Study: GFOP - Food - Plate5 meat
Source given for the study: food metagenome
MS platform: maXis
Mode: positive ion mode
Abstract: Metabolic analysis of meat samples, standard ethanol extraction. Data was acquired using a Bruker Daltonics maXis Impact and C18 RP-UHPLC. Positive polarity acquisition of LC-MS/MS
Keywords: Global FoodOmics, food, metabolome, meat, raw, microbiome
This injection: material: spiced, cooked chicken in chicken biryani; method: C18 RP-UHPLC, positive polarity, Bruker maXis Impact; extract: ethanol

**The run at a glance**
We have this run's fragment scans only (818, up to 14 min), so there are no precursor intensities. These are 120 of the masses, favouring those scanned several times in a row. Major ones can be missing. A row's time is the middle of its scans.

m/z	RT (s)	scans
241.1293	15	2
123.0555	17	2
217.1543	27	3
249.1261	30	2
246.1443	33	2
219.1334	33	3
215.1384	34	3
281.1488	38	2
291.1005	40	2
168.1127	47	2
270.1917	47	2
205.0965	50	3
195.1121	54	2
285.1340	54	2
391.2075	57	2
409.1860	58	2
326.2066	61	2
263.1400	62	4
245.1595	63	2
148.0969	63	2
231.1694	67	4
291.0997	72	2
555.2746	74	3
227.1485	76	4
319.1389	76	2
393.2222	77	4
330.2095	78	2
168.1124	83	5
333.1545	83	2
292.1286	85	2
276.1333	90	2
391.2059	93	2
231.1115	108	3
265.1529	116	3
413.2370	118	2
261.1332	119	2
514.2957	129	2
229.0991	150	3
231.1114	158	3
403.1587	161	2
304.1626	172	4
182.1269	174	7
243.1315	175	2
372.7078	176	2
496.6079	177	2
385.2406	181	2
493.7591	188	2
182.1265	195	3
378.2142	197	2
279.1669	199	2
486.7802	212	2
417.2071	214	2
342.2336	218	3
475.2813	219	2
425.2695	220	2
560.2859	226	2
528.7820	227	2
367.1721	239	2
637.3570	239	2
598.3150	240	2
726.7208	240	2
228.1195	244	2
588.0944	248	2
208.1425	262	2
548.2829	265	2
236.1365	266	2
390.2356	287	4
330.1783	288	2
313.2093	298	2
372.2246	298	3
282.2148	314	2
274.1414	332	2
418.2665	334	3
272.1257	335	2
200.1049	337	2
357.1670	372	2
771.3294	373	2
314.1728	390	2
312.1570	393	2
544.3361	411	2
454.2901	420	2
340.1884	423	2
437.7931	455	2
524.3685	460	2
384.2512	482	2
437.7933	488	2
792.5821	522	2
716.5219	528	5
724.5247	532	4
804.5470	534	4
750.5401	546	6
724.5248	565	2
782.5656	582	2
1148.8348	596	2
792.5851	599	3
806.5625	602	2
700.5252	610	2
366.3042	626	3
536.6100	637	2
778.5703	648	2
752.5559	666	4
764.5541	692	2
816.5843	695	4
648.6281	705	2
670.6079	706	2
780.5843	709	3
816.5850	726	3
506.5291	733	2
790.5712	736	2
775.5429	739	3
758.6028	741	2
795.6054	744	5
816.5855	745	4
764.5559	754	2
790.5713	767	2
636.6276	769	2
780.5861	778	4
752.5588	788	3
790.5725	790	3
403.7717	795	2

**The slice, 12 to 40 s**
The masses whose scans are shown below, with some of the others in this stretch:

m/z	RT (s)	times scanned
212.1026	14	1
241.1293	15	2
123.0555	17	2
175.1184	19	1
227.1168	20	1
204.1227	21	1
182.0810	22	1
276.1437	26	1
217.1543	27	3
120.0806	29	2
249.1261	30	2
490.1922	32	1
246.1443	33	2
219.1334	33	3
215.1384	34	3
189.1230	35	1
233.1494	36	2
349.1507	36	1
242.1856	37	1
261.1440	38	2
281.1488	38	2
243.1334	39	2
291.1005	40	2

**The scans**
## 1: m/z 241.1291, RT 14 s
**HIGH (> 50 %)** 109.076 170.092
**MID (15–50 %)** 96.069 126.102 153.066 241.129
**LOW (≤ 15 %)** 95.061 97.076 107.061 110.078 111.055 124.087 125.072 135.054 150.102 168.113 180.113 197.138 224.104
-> Level 2: Anserine | C10H16N4O3 | [M+H]+ | Cn1cncc1CC(N=C(O)CCN)C(=O)O. Class: Peptidomimetics.
Annotated peaks: 95.061 C5H7N2+; 97.076 C5H9N2+; 107.061 C6H7N2+; 109.076 C6H9N2+; 111.055 C5H7N2O+; 124.087 C6H10N3+; 126.102 C6H12N3+; 135.054 C7H7N2O+; 150.102 C8H12N3+; 153.066 C7H9N2O2+; 170.092 C7H12N3O2+; 180.113 C9H14N3O+; 197.138 C9H17N4O+; 224.104 C10H14N3O3+; 241.129 precursor

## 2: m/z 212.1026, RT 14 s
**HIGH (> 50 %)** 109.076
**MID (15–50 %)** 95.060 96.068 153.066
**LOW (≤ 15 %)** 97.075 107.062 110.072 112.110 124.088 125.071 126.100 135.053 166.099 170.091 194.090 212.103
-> Likely N-Acetyl-3-methylhistidine, CC(=O)NC(Cc1cncn1C)C(=O)O (C9H13N3O3, [M+H]+). Confidence 0.78. Likely class: Carboxylic acids and derivatives.
Possible structures for C9H13N3O3 [M+H]+ (probability): N-Acetyl-3-methylhistidine, CC(=O)NC(Cc1cncn1C)C(=O)O, p=78%; N-Acetyl-1-methyl-histidine, CC(=O)NC(Cc1cn(C)cn1)C(=O)O, p=3%; none of these, p=19%
Annotated peaks: 95.060 C5H7N2+; 97.075 C5H9N2+; 109.076 C6H9N2+; 125.071 C6H9N2O+; 153.066 C7H9N2O2+; 170.091 C7H12N3O2+; 212.103 precursor

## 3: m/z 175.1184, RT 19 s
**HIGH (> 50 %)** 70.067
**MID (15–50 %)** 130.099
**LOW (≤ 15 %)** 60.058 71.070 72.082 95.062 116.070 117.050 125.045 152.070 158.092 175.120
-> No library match. Formula: undetermined. Neutral losses: NH3 to 158.092. Fragments with one fitting formula: 116.070 C5H10NO2+, 72.082 C4H10N+.

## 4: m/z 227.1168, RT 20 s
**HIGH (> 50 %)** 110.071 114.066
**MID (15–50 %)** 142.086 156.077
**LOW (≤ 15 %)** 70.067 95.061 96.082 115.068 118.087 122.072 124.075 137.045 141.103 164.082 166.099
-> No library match. Formula: undetermined. Fragments with one fitting formula: 118.087 C5H12NO2+, 95.061 C5H7N2+.

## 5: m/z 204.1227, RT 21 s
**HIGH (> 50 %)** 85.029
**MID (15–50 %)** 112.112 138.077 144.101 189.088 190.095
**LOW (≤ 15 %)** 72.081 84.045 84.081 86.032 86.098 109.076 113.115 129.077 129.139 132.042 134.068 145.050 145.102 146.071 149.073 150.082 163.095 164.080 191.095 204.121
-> The ion is C9H18NO4+. Confidence 0.98.
Annotated peaks: 84.081 C5H10N+; 85.029 C4H5O2+; 112.112 C7H14N+; 144.101 C7H14NO2+; 145.050 C6H9O4+; 163.095 C7H15O4+; 204.121 precursor

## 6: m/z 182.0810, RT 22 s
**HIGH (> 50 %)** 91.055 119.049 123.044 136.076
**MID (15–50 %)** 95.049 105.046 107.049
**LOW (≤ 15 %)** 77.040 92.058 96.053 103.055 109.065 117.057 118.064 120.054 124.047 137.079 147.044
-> Level 2: Tyrosine | C9H11NO3 | [M+H]+ | c1cc(CC(N)C(=O)O)ccc1O. Class: Organic acids and derivatives / Carboxylic acids and derivatives.
Annotated peaks: 91.055 C7H7+ benzyl/tropylium; 95.049 C6H7O+; 103.055 C8H7+; 107.049 C7H7O+ hydroxybenzyl; 109.065 C7H9O+; 118.064 C8H8N+; 119.049 C8H7O+; 123.044 C7H7O2+; 136.076 C8H10NO+ tyrosine immonium; 147.044 C9H7O2+

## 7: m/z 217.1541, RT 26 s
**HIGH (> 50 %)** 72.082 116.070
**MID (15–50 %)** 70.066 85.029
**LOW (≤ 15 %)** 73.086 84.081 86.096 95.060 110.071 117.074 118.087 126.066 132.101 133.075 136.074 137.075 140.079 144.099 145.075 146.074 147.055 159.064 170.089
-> C10H21N2O3+; most likely C10H20N2O3 as [M+H]+. No structure assigned. Confidence 0.87. Likely class: Carboxylic acids and derivatives. A better scan would help confirm this.
Possible structures for C10H20N2O3 [M+H]+ (probability): Valylvaline, CC(C)C(N)C(=O)NC(C(=O)O)C(C)C, p=19%; 2-(2-aminopentanoylamino)-3-methylbutanoic acid, CCCC(N)C(=O)NC(C(=O)O)C(C)C, p=3%; none of these, p=78%
Annotated peaks: 84.081 C5H10N+; 85.029 C4H5O2+; 86.096 C5H12N+; 116.070 C5H10NO2+; 118.087 C5H12NO2+

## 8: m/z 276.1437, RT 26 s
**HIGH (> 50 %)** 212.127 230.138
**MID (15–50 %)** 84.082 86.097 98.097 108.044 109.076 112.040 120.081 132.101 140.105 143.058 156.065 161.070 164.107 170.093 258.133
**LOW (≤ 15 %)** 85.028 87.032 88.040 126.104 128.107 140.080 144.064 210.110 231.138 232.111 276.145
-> Best ion formula, uncertain: C12H22NO6+. Confidence 0.52. Likely class: Carboxylic acids and derivatives.
Annotated peaks: 84.082 C5H10N+; 85.028 C4H5O2+; 86.097 C5H12N+; 88.040 C3H6NO2+; 108.044 C6H6NO+; 112.040 C5H6NO2+; 120.081 C8H10N+; 128.107 C7H14NO+; 132.101 C6H14NO2+; 140.105 C8H14NO+; 144.064 C6H10NO3+; 156.065 C7H10NO3+; 164.107 C10H14NO+; 210.110 C11H16NO3+; 212.127 C11H18NO3+; 230.138 C11H20NO4+; 258.133 C12H20NO5+; 276.145 precursor

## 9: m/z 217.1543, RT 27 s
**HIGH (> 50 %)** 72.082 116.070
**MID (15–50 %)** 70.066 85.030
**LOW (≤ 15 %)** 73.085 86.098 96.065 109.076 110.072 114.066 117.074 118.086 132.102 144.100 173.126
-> The ion is C10H21N2O3+. A better scan would help confirm this.

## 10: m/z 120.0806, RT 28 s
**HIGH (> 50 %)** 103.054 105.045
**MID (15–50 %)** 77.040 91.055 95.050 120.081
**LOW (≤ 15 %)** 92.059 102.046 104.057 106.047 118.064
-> The ion is C8H10N+.

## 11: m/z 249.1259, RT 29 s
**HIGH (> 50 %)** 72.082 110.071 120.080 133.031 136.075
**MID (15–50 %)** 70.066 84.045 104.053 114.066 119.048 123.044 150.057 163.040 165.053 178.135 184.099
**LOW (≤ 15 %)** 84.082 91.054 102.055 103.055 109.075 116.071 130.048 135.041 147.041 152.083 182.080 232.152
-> Best ion formula, uncertain: C10H21N2O3S+. Confidence 0.60. Likely class: Carboxylic acids and derivatives.
Annotated peaks: 70.066 C4H8N+; 84.045 C4H6NO+; 91.054 C7H7+; 102.055 C4H8NO2+; 104.053 C4H10NS+; 109.075 C6H9N2+; 116.071 C5H10NO2+; 119.048 C8H7O+; 120.080 C8H10N+; 123.044 C7H7O2+; 133.031 C5H9O2S+; 136.075 C8H10NO+; 150.057 C5H12NO2S+

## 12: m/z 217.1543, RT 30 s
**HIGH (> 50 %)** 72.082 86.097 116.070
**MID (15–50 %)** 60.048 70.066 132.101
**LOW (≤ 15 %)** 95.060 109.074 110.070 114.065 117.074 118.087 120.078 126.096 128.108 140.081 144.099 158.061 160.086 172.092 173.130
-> The ion is C10H21N2O3+. A better scan would help confirm this.

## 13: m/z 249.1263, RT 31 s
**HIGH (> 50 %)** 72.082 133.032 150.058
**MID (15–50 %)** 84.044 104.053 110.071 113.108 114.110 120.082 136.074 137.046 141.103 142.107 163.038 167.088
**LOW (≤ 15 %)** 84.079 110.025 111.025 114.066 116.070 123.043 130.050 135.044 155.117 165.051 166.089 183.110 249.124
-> C10H21N2O3S+; most likely C10H20N2O3S as [M+H]+. No structure assigned.

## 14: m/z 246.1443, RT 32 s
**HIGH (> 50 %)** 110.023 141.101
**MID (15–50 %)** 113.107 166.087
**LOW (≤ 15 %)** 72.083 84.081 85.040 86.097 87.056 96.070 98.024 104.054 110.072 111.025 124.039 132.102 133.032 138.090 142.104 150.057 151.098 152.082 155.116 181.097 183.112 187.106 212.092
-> [M+H]+ of C10H19N3O4; a weak lead is Asn-Leu, CC(C)CC(NC(=O)C(N)CC(N)=O)C(=O)O or something close to it. Confidence 0.64. Likely class: Carboxylic acids and derivatives.
Annotated peaks: 84.081 C5H10N+; 85.040 C3H5N2O+; 86.097 C5H12N+; 87.056 C3H7N2O+; 98.024 C4H4NO2+; 110.023 C5H4NO2+; 113.107 C6H13N2+; 124.039 C6H6NO2+; 138.090 C8H12NO+; 141.101 C7H13N2O+; 152.082 C7H10N3O+; 155.116 C8H15N2O+; 181.097 C9H13N2O2+; 183.112 C9H15N2O2+; 187.106 C8H15N2O3+

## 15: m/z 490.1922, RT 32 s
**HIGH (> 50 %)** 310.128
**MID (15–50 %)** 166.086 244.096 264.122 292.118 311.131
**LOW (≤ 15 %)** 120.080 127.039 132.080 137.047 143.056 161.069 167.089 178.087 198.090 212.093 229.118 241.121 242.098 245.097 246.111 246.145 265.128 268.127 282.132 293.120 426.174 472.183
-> C21H32NO12+; most likely C21H31NO12 as [M+H]+. No structure assigned. Confidence 0.98. Likely class: Carboxylic acids and derivatives.
Possible structures for C21H31NO12 [M+H]+ (probability): O=C(O)C(Cc1ccccc1)NCC1(O)OCC(O)C(OC2OC(CO)C(O)C(O)C2O)C1O, p=24%; O=C(O)C(Cc1ccccc1)NCC1(O)OC(CO)C(OC2OC(CO)C(O)C(O)C2O)C1O (in silico), p=6%; none of these, p=70%
Annotated peaks: 120.080 C8H10N+; 132.080 C9H10N+; 166.086 C9H12NO2+; 178.087 C10H12NO2+; 198.090 C13H12NO+; 244.096 C14H14NO3+; 246.111 C14H16NO3+; 264.122 C14H18NO4+; 282.132 C14H20NO5+; 292.118 C15H18NO5+; 310.128 C15H20NO6+

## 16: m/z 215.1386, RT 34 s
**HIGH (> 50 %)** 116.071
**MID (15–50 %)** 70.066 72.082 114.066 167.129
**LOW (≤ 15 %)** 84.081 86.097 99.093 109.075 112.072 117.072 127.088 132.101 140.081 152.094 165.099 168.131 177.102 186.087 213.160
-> C10H19N2O3+; most likely C10H18N2O3 as [M+H]+. No structure assigned. Confidence 0.87. Likely class: Carboxylic acids and derivatives.
Possible structures for C10H18N2O3 [M+H]+ (probability): Valylproline, CC(C)C(N)C(=O)N1CCCC1C(=O)O, p=15%; 1-[2-(propan-2-ylamino)acetyl]pyrrolidine-2-carboxylic acid, CC(C)NCC(=O)N1CCCC1C(=O)O, p=3%; none of these, p=82%
Annotated peaks: 84.081 C5H10N+; 86.097 C5H12N+; 109.075 C6H9N2+; 116.071 C5H10NO2+; 132.101 C6H14NO2+

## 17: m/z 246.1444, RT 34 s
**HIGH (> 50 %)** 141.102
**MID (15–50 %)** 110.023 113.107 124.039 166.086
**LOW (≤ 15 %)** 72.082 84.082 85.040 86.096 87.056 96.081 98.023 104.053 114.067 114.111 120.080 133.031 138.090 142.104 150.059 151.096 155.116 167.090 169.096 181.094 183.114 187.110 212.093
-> [M+H]+ of C10H19N3O4; a weak lead is Asn-Leu, CC(C)CC(NC(=O)C(N)CC(N)=O)C(=O)O or something close to it. Confidence 0.63. Likely class: Carboxylic acids and derivatives.
Annotated peaks: 85.040 C3H5N2O+; 86.096 C5H12N+; 87.056 C3H7N2O+; 98.023 C4H4NO2+; 110.023 C5H4NO2+; 113.107 C6H13N2+; 124.039 C6H6NO2+; 138.090 C8H12NO+; 141.102 C7H13N2O+; 151.096 C6H15O4+; 166.086 C9H12NO2+

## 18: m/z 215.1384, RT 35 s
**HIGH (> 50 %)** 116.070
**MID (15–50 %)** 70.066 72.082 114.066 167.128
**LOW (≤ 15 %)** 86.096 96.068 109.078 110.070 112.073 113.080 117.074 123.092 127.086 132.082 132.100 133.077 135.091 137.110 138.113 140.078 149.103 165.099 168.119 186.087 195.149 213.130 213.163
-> C10H19N2O3+; most likely C10H18N2O3 as [M+H]+. No structure assigned. Confidence 0.91. Likely class: Carboxylic acids and derivatives. A better scan would help confirm this.
Possible structures for C10H18N2O3 [M+H]+ (probability): Valylproline, CC(C)C(N)C(=O)N1CCCC1C(=O)O, p=24%; none of these, p=76%
Annotated peaks: 86.096 C5H12N+; 116.070 C5H10NO2+; 123.092 C7H11N2+; 127.086 C6H11N2O+; 132.100 C6H14NO2+

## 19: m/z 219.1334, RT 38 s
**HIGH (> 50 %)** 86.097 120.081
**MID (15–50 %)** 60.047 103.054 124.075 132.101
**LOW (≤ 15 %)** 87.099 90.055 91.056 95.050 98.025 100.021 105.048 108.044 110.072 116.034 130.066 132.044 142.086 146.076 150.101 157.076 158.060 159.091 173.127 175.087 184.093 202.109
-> C9H19N2O4+; most likely C9H18N2O4 as [M+H]+. No structure assigned. Confidence 0.95. Likely class: Carboxylic acids and derivatives.
Annotated peaks: 86.097 C5H12N+; 103.054 C8H7+; 108.044 C6H6NO+; 120.081 C8H10N+; 124.075 C7H10NO+; 130.066 C9H8N+; 132.101 C6H14NO2+; 142.086 C7H12NO2+; 173.127 C8H17N2O2+

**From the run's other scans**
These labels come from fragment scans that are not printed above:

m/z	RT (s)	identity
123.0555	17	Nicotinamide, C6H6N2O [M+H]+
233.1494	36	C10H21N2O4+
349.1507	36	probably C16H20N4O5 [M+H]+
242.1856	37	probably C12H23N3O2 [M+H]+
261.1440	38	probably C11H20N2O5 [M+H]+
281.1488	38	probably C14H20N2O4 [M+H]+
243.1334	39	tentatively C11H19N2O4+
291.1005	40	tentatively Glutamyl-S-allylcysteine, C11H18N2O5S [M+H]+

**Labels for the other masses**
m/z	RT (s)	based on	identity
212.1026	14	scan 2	likely N-Acetyl-3-methylhistidine, C9H13N3O3 [M+H]+
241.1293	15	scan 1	putatively Anserine, C10H16N4O3 [M+H]+
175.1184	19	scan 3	unassigned
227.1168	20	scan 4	unassigned
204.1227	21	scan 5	C9H18NO4+
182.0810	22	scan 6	putatively Tyrosine, C9H11NO3 [M+H]+
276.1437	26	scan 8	tentatively C12H22NO6+
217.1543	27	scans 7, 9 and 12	probably C10H20N2O3 [M+H]+
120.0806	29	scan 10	probably C8H10N+
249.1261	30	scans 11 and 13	probably C10H20N2O3S [M+H]+
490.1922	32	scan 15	probably C21H31NO12 [M+H]+
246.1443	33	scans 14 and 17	tentatively Asn-Leu or an isomer, C10H19N3O4 [M+H]+
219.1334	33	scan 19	probably C9H18N2O4 [M+H]+
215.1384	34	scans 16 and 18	probably C10H18N2O3 [M+H]+
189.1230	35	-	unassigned